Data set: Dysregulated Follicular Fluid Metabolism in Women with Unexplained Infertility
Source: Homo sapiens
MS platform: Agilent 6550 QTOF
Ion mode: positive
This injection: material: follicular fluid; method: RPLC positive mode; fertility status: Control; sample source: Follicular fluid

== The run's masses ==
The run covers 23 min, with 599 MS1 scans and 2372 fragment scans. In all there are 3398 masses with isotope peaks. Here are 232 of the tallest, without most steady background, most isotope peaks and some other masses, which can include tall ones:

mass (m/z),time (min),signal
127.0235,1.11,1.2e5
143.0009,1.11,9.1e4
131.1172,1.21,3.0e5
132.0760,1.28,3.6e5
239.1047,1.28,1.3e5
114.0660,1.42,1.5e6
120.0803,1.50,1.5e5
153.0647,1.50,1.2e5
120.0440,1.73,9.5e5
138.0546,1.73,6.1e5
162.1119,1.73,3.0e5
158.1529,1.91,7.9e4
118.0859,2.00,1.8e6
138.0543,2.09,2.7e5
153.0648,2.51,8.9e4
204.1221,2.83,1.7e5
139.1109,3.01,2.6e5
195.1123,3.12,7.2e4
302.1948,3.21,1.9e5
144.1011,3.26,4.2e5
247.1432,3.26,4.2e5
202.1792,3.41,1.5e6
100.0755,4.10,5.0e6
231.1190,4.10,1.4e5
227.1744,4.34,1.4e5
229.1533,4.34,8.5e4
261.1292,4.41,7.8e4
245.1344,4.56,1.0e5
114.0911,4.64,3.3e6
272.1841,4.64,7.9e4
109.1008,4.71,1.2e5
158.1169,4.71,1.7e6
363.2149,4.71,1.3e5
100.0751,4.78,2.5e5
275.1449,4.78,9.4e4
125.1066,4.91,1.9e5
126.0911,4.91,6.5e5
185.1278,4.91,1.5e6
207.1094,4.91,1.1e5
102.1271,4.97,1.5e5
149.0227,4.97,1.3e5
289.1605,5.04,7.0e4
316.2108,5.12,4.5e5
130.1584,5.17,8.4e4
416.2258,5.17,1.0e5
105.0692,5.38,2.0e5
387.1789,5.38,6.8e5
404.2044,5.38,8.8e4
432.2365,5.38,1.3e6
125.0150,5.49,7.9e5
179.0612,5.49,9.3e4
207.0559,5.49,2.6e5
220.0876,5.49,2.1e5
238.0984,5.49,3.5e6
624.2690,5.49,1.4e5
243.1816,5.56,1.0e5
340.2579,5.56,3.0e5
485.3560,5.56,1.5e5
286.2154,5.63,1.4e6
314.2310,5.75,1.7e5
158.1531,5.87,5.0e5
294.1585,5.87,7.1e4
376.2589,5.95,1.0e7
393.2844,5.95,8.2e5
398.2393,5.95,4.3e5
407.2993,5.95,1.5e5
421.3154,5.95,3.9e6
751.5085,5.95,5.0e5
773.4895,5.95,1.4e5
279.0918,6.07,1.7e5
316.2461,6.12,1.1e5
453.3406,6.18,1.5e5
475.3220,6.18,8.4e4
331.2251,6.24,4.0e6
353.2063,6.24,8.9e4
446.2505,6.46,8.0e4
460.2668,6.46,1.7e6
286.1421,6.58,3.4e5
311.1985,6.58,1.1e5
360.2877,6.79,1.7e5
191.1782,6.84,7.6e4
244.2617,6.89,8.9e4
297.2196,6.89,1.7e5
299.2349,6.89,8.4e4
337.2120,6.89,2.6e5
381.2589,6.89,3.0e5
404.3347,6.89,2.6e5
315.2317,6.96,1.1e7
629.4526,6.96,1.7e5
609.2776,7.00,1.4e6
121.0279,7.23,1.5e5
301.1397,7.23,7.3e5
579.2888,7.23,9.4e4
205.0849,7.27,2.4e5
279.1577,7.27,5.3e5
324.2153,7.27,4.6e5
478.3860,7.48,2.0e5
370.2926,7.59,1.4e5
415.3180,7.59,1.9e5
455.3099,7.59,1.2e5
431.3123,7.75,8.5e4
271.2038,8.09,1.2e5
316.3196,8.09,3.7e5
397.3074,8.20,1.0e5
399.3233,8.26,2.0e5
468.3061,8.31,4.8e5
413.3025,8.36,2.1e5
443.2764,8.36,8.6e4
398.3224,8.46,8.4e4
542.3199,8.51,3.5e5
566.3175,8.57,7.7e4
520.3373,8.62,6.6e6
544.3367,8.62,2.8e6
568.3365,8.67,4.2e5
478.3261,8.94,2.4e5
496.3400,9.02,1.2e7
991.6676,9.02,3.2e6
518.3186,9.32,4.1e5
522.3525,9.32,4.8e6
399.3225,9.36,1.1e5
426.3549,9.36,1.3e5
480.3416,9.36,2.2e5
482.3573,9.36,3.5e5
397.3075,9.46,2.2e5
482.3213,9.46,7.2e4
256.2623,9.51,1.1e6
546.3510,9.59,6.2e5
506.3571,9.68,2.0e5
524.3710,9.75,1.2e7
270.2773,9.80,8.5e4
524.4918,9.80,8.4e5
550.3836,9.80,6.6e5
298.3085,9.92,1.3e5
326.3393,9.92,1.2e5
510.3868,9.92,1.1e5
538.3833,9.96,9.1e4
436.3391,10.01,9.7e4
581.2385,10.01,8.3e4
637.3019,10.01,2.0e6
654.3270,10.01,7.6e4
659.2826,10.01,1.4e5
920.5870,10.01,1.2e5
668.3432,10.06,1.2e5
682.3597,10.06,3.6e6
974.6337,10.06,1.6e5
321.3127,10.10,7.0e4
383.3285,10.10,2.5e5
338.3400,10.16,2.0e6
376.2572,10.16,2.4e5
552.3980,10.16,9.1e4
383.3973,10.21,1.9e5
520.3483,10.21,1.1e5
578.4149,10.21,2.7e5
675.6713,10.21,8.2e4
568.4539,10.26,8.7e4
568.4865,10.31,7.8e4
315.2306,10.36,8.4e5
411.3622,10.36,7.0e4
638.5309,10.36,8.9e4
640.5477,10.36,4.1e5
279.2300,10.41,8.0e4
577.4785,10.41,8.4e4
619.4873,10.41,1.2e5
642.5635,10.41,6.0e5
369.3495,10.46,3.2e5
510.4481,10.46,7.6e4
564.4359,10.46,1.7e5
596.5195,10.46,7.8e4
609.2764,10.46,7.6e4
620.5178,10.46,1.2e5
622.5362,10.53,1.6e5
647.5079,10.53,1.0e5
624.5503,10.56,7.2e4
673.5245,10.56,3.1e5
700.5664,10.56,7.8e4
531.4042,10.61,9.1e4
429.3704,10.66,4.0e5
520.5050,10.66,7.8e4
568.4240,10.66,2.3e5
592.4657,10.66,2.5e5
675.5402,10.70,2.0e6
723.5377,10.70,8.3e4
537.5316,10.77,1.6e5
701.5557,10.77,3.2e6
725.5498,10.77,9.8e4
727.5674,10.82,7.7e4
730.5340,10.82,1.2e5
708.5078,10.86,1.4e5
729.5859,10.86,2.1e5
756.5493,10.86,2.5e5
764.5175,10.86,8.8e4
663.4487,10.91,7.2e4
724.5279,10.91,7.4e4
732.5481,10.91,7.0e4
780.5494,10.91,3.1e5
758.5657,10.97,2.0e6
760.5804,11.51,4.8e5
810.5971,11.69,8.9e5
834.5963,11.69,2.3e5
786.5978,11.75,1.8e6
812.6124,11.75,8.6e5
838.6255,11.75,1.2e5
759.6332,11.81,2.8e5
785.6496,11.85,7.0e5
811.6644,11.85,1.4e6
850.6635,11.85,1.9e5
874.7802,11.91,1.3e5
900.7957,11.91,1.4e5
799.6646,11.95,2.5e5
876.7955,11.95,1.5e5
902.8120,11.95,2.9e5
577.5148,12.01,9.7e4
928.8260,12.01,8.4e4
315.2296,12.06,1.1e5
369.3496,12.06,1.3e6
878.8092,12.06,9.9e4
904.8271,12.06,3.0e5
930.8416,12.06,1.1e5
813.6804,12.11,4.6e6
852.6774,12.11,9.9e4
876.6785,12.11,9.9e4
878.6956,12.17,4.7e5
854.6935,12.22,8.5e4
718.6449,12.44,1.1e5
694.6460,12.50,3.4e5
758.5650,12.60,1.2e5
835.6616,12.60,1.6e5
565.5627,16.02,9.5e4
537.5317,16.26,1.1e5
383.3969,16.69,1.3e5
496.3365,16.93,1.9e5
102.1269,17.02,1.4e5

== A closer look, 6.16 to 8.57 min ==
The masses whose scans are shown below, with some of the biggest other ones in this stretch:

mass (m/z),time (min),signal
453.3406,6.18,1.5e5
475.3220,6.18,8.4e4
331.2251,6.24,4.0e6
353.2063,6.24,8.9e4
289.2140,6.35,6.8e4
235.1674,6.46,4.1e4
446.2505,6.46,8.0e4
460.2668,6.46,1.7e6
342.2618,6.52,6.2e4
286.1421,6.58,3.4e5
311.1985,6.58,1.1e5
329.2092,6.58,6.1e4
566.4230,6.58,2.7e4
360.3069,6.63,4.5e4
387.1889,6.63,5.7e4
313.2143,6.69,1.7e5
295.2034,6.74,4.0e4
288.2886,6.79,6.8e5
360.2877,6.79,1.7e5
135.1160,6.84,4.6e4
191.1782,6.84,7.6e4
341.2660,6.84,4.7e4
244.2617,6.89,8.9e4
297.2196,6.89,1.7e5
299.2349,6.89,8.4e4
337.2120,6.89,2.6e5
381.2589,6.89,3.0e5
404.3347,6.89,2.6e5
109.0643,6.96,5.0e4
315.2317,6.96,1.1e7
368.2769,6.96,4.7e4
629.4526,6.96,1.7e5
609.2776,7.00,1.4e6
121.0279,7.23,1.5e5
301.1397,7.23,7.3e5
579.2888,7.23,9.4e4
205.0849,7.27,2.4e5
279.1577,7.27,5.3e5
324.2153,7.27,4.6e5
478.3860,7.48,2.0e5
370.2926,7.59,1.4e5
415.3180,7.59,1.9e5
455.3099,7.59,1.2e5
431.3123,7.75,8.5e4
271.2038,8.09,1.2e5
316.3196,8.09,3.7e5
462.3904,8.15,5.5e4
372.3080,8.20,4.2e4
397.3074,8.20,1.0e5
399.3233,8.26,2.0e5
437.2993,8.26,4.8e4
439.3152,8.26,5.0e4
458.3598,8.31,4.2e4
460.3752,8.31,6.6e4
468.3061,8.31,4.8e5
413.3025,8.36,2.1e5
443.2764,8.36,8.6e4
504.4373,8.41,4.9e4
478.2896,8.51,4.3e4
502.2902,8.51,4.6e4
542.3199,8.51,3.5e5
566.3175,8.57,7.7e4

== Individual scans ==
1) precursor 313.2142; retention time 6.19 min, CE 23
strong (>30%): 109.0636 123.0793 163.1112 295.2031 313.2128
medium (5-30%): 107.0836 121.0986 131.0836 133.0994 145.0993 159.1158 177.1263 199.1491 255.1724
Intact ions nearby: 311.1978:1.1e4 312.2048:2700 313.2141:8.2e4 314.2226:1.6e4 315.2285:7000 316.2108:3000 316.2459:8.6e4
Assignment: Ion formula C21H29O2+; adduct and structure open.
Fragment ions:
m/z 313.2128 C21H29O2+ (precursor)
m/z 295.2031 C21H27O+ (H2O lost)
m/z 255.1724 C18H23O+ (C3H6O lost)
m/z 177.1263 C12H17O+
m/z 163.1112 C11H15O+
m/z 159.1158 C12H15+
m/z 145.0993 C11H13+
m/z 133.0994 C10H13+
m/z 123.0793 C8H11O+
m/z 109.0636 C7H9O+

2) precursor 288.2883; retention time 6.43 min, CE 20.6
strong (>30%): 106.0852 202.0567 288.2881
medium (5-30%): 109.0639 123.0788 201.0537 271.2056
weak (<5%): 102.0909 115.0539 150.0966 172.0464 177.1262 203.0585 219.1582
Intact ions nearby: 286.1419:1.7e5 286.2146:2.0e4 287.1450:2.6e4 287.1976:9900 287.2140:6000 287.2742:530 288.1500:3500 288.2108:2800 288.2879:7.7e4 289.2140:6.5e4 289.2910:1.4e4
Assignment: Best ion formula, uncertain: C17H38NO2+.
Fragment ions:
m/z 288.2881 C17H38NO2+ (precursor)
m/z 106.0852 C4H12NO2+
m/z 102.0909 C5H12NO+

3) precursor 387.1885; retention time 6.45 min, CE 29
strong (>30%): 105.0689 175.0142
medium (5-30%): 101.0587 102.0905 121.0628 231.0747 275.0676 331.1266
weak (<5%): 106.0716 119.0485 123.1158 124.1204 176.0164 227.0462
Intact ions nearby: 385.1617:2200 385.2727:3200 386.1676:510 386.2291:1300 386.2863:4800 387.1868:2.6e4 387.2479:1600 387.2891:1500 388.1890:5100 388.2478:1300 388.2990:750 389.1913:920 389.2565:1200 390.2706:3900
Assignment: Best ion formula, uncertain: C21H27N2O5+. A better scan would help confirm this.
Fragment ions:
m/z 331.1266 C17H19N2O5+ (C4H8 lost)
m/z 231.0747 C12H11N2O3+
m/z 123.1158 C9H15+
m/z 119.0485 C8H7O+
m/z 105.0689 C8H9+
m/z 102.0905 C5H12NO+
m/z 101.0587 C5H9O2+
Ranked candidates for C21H26N2O5 [M+H]+:
COc1cc(C(=O)N(CCCC(=O)O)C(=O)C(C)C(C)C)c2ccccc2n1, p=0.12
other, p=0.88

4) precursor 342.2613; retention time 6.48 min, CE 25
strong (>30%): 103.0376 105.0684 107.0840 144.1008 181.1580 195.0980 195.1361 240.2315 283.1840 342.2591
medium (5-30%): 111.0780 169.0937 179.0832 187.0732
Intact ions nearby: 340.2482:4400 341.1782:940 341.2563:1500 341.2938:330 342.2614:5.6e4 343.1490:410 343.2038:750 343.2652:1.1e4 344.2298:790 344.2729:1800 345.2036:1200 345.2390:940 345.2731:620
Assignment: Low-mass fragments fit 107.0840 C8H11+, 105.0684 C8H9+, 103.0376 C4H7O3+. Formula: undetermined. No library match.

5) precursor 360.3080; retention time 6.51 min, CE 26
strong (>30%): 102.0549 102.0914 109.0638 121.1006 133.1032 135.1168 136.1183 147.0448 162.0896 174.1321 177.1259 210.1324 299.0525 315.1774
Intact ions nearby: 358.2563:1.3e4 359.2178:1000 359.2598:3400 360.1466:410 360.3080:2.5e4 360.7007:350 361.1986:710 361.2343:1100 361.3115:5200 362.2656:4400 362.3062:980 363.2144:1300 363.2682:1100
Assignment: Low-mass fragments fit 135.1168 C10H15+, 121.1006 C9H13+, 102.0914 C5H12NO+, 102.0549 C4H8NO2+. Formula: undetermined. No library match.

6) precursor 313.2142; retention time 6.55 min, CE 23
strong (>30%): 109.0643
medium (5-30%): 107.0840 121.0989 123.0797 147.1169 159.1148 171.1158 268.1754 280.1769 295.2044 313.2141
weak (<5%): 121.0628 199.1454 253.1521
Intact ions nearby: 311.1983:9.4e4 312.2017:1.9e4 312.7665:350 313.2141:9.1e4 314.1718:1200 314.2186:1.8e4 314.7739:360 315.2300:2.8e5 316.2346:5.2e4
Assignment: C21H29O2+; most likely C21H28O2 as [M+H]+. No structure assigned.
Fragment ions:
m/z 313.2141 C21H29O2+ (precursor)
m/z 295.2044 C21H27O+ (H2O lost)
m/z 171.1158 C13H15+
m/z 159.1148 C12H15+
m/z 123.0797 C8H11O+
m/z 109.0643 C7H9O+
m/z 107.0840 C8H11+
Ranked candidates for C21H28O2 [M+H]+:
16-Dehydroprogesterone, CC(=O)C1=CCC2C3CCC4=CC(=O)CCC4(C)C3CCC12C, p=0.22
CC12CCC(=O)C=C1CCC1C2CCC2(C)C(=CC=O)CCC12, p=0.12
ethisterone, C#CC1(O)CCC2C3CCC4=CC(=O)CCC4(C)C3CCC21C, p=0.07
CC=C1C(=O)CC2C3CC=C4CC(=O)CCC4(C)C3CCC12C (in silico), p=0.04
other, p=0.55

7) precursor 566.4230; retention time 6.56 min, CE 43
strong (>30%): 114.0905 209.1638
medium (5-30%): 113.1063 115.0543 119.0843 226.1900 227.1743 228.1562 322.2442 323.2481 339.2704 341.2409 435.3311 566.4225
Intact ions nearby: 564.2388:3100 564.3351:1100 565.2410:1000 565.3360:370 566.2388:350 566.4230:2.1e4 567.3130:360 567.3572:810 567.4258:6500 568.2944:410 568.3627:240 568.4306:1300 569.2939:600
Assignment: Low-mass fragments fit 119.0843 C9H11+, 115.0543 C9H7+, 113.1063 C6H13N2+. Formula: undetermined. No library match.

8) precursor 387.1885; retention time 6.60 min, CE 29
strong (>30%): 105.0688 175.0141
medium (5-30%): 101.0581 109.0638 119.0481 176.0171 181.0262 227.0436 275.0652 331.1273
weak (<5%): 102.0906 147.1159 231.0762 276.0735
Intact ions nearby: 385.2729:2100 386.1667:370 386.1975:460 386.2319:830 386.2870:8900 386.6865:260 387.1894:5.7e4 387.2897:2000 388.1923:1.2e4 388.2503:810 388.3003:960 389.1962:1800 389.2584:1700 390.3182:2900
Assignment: Best ion formula, uncertain: C21H27N2O5+. A better scan would help confirm this.
Fragment ions:
m/z 331.1273 C17H19N2O5+ (C4H8 lost)
m/z 275.0652 C13H11N2O5+
m/z 227.0436 C12H7N2O3+
m/z 147.1159 C11H15+
m/z 119.0481 C8H7O+
m/z 109.0638 C7H9O+
m/z 105.0688 C8H9+
m/z 102.0906 C5H12NO+
m/z 101.0581 C5H9O2+
Ranked candidates for C21H26N2O5 [M+H]+:
COc1cc(C(=O)N(CCCC(=O)O)C(=O)C(C)C(C)C)c2ccccc2n1, p=0.12
other, p=0.88

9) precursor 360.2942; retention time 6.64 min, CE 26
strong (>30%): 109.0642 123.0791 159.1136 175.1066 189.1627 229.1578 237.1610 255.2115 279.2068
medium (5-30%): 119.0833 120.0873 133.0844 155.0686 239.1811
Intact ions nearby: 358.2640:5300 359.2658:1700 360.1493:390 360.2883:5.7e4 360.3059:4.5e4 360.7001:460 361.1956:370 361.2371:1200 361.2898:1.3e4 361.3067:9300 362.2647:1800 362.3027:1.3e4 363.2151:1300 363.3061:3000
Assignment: Low-mass fragments fit 109.0642 C7H9O+. Formula: undetermined. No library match.

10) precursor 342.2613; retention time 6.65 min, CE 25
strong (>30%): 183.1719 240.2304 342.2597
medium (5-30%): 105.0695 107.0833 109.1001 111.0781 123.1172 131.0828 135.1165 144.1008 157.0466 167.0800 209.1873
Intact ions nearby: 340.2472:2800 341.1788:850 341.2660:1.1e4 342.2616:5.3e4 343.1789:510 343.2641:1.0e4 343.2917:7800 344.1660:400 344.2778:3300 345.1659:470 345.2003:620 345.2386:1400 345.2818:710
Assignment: Ion formula C19H36NO4+; adduct and structure open. A better scan would help confirm this.

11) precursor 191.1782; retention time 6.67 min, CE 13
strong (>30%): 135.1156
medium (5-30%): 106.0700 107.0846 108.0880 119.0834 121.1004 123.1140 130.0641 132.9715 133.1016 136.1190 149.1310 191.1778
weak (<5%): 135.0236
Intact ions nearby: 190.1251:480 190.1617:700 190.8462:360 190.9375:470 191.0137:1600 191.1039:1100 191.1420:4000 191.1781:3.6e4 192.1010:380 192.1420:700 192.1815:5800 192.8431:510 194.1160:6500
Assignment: Ion formula C14H23+; adduct and structure open. A better scan would help confirm this.
Fragment ions:
m/z 191.1778 C14H23+ (precursor)
m/z 149.1310 C11H17+ (C3H6 lost)
m/z 135.1156 C10H15+ (C4H8 lost)
m/z 121.1004 C9H13+ (C5H10 lost)
m/z 107.0846 C8H11+ (C6H12 lost)
Ranked candidates for C14H24O [M+H-H2O]+:
CC(C)=CC1(O)C2(C)CCC(C2)C1(C)C, p=0.08
2-methyl-4-(2,6,6-trimethylcyclohexen-1-yl)but-3-en-2-ol, CC1=C(C=CC(C)(C)O)C(C)(C)CCC1, p=0.04
1,2,3,3,5,6-hexamethylbicyclo[2.2.2]oct-5-en-2-ol, CC1=C(C)C2(C)CCC1C(C)(C)C2(C)O, p=0.03
other, p=0.85

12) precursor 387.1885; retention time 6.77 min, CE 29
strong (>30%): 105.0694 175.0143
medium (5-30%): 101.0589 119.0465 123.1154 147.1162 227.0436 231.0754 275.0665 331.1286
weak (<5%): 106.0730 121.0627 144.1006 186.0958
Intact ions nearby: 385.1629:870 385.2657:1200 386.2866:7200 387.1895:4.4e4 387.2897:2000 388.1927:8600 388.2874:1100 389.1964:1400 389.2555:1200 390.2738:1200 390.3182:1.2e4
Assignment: Low-mass fragments fit 147.1162 C11H15+, 123.1154 C9H15+, 105.0694 C8H9+. Formula: undetermined. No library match.

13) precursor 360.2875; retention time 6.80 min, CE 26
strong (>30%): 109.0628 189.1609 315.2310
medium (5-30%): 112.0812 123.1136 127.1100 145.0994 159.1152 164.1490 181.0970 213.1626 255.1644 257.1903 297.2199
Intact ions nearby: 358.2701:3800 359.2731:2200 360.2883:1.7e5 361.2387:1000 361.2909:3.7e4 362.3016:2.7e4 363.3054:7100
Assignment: Best ion formula, uncertain: C23H38NO2+. A better scan would help confirm this. Much of the strong signal is not assigned to this ion.

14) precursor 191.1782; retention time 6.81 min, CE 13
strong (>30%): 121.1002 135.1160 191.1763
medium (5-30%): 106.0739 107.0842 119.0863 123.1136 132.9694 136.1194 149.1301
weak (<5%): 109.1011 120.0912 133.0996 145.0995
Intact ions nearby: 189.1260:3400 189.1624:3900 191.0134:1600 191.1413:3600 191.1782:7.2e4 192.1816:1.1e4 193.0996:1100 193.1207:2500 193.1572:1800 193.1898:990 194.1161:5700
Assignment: Ion formula C14H23+; adduct and structure open. A better scan would help confirm this.
Fragment ions:
m/z 191.1763 C14H23+ (precursor)
m/z 135.1160 C10H15+ (C4H8 lost)
m/z 133.0996 C10H13+ (C4H10 lost)
m/z 121.1002 C9H13+ (C5H10 lost)
m/z 109.1011 C8H13+ (C6H10 lost)
m/z 107.0842 C8H11+ (C6H12 lost)
Ranked candidates for C14H24O [M+H-H2O]+:
CC(C)=CC1(O)C2(C)CCC(C2)C1(C)C, p=0.08
2-methyl-4-(2,6,6-trimethylcyclohexen-1-yl)but-3-en-2-ol, CC1=C(C=CC(C)(C)O)C(C)(C)CCC1, p=0.04
1,2,3,3,5,6-hexamethylbicyclo[2.2.2]oct-5-en-2-ol, CC1=C(C)C2(C)CCC1C(C)(C)C2(C)O, p=0.03
other, p=0.85

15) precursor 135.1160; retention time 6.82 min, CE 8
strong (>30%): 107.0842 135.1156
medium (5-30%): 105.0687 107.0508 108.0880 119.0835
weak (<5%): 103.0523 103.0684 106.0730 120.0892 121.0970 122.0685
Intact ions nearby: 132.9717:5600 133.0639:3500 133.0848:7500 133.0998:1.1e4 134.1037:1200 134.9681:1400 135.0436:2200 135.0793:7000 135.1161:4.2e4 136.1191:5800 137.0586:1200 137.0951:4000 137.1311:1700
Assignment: Elutes with scan 11, which has this ion among its fragments, so it may be a piece broken off in the ion source. Going by this scan only: Ion formula C10H15+; adduct and structure open. A better scan would help confirm this.

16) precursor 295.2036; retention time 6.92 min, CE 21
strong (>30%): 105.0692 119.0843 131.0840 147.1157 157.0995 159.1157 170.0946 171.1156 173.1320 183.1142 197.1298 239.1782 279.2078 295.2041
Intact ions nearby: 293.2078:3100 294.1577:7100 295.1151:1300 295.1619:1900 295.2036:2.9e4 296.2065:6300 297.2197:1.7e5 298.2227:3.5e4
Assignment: This mass peaks at the same time as that of scan 6, and together they fit one molecule, C21H28O2, as [M+H]+ there and [M+H-H2O]+ here. That would make the ion C21H27O+.
Fragment ions:
m/z 295.2041 C21H27O+ (precursor)
m/z 239.1782 C18H23+ (C3H4O lost)
m/z 173.1320 C13H17+
m/z 171.1156 C13H15+
m/z 159.1157 C12H15+
m/z 157.0995 C12H13+
m/z 147.1157 C11H15+
m/z 131.0840 C10H11+
m/z 119.0843 C9H11+
m/z 105.0692 C8H9+

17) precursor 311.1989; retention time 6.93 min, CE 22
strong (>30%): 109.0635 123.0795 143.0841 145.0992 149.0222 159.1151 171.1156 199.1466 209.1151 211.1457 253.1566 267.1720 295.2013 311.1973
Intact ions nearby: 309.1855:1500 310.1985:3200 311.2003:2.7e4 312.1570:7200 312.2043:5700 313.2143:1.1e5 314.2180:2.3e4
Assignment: Best ion formula, uncertain: C21H27O2+.
Fragment ions:
m/z 311.1973 C21H27O2+ (precursor)
m/z 267.1720 C19H23O+ (C2H4O lost)
m/z 253.1566 C18H21O+ (C3H6O lost)
m/z 211.1457 C16H19+
m/z 199.1466 C15H19+
m/z 171.1156 C13H15+
m/z 159.1151 C12H15+
m/z 145.0992 C11H13+
m/z 143.0841 C11H11+
m/z 123.0795 C8H11O+
m/z 109.0635 C7H9O+

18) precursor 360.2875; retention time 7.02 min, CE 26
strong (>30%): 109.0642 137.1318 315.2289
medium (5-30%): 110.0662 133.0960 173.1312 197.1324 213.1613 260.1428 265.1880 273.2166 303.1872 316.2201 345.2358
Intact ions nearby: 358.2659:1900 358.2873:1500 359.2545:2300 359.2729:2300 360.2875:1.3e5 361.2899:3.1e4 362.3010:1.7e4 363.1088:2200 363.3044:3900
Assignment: Best ion formula, uncertain: C23H38NO2+.
Fragment ions:
m/z 315.2289 C21H31O2+ (C2H7N lost)
m/z 213.1613 C16H21+
m/z 173.1312 C13H17+
m/z 137.1318 C10H17+
m/z 109.0642 C7H9O+

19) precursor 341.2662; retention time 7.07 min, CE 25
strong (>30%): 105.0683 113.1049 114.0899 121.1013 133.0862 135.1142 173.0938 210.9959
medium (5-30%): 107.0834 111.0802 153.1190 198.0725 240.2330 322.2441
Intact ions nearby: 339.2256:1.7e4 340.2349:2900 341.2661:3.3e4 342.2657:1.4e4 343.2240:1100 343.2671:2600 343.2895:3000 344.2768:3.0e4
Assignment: Best ion formula, uncertain: C20H37O4+. Much of the strong signal is not assigned to this ion.

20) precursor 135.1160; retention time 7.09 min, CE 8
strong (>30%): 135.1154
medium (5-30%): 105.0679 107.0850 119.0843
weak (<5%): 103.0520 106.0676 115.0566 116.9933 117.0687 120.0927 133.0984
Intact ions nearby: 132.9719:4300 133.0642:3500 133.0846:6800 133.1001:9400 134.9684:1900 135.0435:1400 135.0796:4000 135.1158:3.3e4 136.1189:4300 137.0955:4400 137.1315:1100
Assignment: This mass peaks at the same time as that of scan 11, whose fragments include this mass, so it may be a piece broken off in the ion source. Without that clue: C10H15+; most likely C10H16O as [M+H-H2O]+. No structure assigned. A better scan would help confirm this.
Fragment ions:
m/z 135.1154 C10H15+ (precursor)
m/z 119.0843 C9H11+ (CH4 lost)
m/z 107.0850 C8H11+ (C2H4 lost)
Ranked candidates for C10H16O [M+H-H2O]+:
Carveol, C=C(C)C1CC=C(C)C(O)C1, p=0.15
1,6,6-trimethyl-2-methylidenecyclohex-3-en-1-ol, C=C1C=CCC(C)(C)C1(C)O, p=0.06
other, p=0.79

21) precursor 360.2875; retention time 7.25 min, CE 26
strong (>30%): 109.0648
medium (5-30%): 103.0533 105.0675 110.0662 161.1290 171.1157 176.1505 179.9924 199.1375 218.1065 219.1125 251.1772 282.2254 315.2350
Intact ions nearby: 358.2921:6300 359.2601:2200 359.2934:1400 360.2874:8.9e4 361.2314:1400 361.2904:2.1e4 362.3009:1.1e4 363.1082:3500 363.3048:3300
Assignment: Best ion formula, uncertain: C23H38NO2+.

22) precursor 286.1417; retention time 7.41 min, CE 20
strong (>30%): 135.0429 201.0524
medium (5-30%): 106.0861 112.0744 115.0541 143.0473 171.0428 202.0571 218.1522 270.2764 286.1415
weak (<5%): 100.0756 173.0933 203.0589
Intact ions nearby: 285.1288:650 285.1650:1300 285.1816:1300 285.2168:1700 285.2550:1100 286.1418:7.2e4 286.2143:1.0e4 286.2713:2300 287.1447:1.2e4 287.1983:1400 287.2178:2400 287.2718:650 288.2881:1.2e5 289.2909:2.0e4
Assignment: Level 3: C17H19NO3 | [M+H]+ | Piperine or isomer | O=C(C=CC=Cc1ccc2c(c1)OCO2)N1CCCCC1.
Fragment ions:
m/z 286.1415 C17H20NO3+ (precursor)
m/z 201.0524 C12H9O3+ (C5H11N lost)
m/z 171.0428 C11H7O2+
m/z 143.0473 C10H7O+
m/z 135.0429 C8H7O2+
m/z 115.0541 C9H7+
m/z 112.0744 C6H10NO+

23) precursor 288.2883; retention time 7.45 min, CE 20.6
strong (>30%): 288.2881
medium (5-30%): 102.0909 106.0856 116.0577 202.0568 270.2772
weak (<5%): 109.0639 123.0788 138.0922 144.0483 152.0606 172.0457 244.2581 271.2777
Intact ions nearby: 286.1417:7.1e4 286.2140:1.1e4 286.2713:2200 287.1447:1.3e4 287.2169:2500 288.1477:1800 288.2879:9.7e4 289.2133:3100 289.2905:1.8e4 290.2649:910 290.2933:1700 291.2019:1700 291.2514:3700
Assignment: Ion formula C17H38NO2+; adduct and structure open.
Fragment ions:
m/z 288.2881 C17H38NO2+ (precursor)
m/z 270.2772 C17H36NO+ (H2O lost)
m/z 106.0856 C4H12NO2+
m/z 102.0909 C5H12NO+

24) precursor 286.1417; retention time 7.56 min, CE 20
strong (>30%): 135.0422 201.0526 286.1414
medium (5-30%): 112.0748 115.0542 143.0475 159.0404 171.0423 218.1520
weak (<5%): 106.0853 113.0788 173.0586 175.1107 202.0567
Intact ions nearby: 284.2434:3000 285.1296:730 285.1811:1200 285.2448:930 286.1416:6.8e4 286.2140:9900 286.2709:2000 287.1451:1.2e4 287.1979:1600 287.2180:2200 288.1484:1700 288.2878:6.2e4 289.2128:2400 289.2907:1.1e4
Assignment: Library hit: Piperine; C17H19NO3; [M+H]+; O=C(C=CC=Cc1ccc2c(c1)OCO2)N1CCCCC1.
Fragment ions:
m/z 286.1414 C17H20NO3+ (precursor)
m/z 201.0526 C12H9O3+ (C5H11N lost)
m/z 173.0586 C11H9O2+
m/z 171.0423 C11H7O2+
m/z 143.0475 C10H7O+
m/z 135.0422 C8H7O2+
m/z 115.0542 C9H7+
m/z 112.0748 C6H10NO+

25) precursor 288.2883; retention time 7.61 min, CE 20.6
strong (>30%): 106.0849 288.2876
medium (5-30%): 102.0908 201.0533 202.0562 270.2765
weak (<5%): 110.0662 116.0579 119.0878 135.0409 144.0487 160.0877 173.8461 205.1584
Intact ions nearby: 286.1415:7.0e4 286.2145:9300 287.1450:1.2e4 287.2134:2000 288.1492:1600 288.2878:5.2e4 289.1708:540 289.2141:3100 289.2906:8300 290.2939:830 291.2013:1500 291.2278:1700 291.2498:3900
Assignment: Ion formula C17H38NO2+; adduct and structure open.
Fragment ions:
m/z 288.2876 C17H38NO2+ (precursor)
m/z 270.2765 C17H36NO+ (H2O lost)
m/z 106.0849 C4H12NO2+
m/z 102.0908 C5H12NO+

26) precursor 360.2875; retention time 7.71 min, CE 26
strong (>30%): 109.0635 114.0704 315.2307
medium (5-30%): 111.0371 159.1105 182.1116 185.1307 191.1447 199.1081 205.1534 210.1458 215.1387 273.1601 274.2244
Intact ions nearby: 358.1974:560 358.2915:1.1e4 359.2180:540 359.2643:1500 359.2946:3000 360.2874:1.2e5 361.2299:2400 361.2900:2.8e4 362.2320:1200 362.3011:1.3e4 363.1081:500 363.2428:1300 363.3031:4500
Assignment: Best ion formula, uncertain: C23H38NO2+. Likely class: Steroids and steroid derivatives.
Fragment ions:
m/z 315.2307 C21H31O2+ (C2H7N lost)
m/z 185.1307 C14H17+
m/z 109.0635 C7H9O+

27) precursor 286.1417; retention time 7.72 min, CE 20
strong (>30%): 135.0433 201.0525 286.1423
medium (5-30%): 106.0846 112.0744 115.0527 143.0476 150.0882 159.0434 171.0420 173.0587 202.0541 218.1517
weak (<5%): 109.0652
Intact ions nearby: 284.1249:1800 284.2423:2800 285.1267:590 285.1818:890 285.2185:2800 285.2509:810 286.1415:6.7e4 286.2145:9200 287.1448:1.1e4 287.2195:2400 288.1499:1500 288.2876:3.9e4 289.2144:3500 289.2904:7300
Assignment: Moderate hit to Piperine, O=C(C=CC=Cc1ccc2c(c1)OCO2)N1CCCCC1; C17H19NO3 as [M+H]+. The formula is firmer than the structure.
Fragment ions:
m/z 286.1423 C17H20NO3+ (precursor)
m/z 201.0525 C12H9O3+ (C5H11N lost)
m/z 173.0587 C11H9O2+
m/z 171.0420 C11H7O2+
m/z 159.0434 C10H7O2+
m/z 143.0476 C10H7O+
m/z 135.0433 C8H7O2+
m/z 115.0527 C9H7+
m/z 112.0744 C6H10NO+

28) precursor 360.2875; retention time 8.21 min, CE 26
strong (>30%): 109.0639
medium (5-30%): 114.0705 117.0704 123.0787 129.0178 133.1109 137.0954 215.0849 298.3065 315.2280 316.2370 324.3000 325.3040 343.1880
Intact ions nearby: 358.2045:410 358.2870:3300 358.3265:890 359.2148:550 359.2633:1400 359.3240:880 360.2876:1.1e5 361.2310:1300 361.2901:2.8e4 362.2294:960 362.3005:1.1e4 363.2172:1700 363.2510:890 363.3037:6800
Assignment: Best ion formula, uncertain: C23H38NO2+.
Fragment ions:
m/z 316.2370 C21H32O2+•
m/z 315.2280 C21H31O2+ (C2H7N lost)
m/z 137.0954 C9H13O+
m/z 123.0787 C8H11O+
m/z 109.0639 C7H9O+

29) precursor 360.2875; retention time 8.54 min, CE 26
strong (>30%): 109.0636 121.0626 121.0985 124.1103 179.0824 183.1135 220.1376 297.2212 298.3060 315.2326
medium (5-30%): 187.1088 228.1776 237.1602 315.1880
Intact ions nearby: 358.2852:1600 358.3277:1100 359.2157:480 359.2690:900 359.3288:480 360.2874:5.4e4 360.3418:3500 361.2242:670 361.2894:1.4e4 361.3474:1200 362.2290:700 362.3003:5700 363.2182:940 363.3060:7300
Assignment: Best ion formula, uncertain: C23H38NO2+. A better scan would help confirm this. Much of the strong signal is not assigned to this ion.

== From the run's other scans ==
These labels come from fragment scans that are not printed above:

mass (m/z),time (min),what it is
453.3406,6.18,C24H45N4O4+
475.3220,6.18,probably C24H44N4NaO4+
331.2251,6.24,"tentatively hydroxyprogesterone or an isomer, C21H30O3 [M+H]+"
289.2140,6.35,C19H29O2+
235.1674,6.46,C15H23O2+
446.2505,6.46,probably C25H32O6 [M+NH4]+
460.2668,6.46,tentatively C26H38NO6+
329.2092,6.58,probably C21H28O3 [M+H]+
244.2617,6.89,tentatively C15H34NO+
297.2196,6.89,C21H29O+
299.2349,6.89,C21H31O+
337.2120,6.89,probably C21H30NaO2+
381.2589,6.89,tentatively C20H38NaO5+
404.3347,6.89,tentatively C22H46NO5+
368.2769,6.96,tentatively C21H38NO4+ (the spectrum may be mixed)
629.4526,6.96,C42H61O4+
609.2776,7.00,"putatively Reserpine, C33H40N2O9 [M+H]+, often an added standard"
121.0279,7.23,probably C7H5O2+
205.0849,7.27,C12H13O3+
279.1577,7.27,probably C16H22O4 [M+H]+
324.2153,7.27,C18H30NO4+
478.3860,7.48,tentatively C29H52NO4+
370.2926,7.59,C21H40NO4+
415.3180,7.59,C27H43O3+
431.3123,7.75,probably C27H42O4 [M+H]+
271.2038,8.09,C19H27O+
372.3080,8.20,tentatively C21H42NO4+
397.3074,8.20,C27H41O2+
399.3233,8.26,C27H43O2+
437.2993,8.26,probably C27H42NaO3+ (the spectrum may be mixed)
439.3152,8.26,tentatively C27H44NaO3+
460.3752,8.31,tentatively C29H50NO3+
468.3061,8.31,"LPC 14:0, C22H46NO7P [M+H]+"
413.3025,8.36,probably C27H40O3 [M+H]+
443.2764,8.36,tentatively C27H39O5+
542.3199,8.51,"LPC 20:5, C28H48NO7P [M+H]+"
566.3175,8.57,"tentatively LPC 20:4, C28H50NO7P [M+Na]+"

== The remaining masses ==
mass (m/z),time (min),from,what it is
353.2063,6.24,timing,probably [M+Na]+ of the molecule that gives 331.2251 (tentatively hydroxyprogesterone or an isomer)
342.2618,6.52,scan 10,probably C19H36NO4+
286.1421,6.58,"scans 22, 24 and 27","putatively Piperine, C17H19NO3 [M+H]+"
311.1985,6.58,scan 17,tentatively C21H27O2+
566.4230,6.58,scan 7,not assigned
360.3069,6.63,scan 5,not assigned
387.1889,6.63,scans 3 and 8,tentatively C21H27N2O5+
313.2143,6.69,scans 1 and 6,probably C21H28O2 [M+H]+
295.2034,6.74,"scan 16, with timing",probably [M+H-H2O]+ of the molecule that gives 313.2143 (C21H28O2)
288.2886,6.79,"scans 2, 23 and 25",tentatively C17H38NO2+
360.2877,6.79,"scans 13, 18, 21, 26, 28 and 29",tentatively C23H38NO2+ (the spectrum may be mixed)
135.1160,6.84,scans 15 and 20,probably C10H16O [M+H-H2O]+
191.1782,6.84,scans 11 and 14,probably C14H23+
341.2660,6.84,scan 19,tentatively C20H37O4+ (the spectrum may be mixed)
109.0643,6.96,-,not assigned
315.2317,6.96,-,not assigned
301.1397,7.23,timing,probably [M+Na]+ of the molecule that gives 279.1577 (C16H22O4)
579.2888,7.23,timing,probably [2M+Na]+ of the molecule that gives 279.1577 (C16H22O4)
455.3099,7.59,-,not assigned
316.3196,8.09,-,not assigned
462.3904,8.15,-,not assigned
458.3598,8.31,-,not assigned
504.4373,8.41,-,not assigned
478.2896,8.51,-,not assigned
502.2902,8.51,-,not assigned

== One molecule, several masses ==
- At 6.24 min, 2 masses probably come from one molecule, tentatively hydroxyprogesterone or an isomer (C21H30O3): 331.2251 [M+H]+ and 353.2063 [M+Na]+.
- At 6.69 min, 2 masses probably come from one molecule, C21H28O2: 313.2143 [M+H]+ and 295.2034 [M+H-H2O]+.
- At 7.27 min, 3 masses probably come from one molecule, C16H22O4: 279.1577 [M+H]+, 301.1397 [M+Na]+ and 579.2888 [2M+Na]+.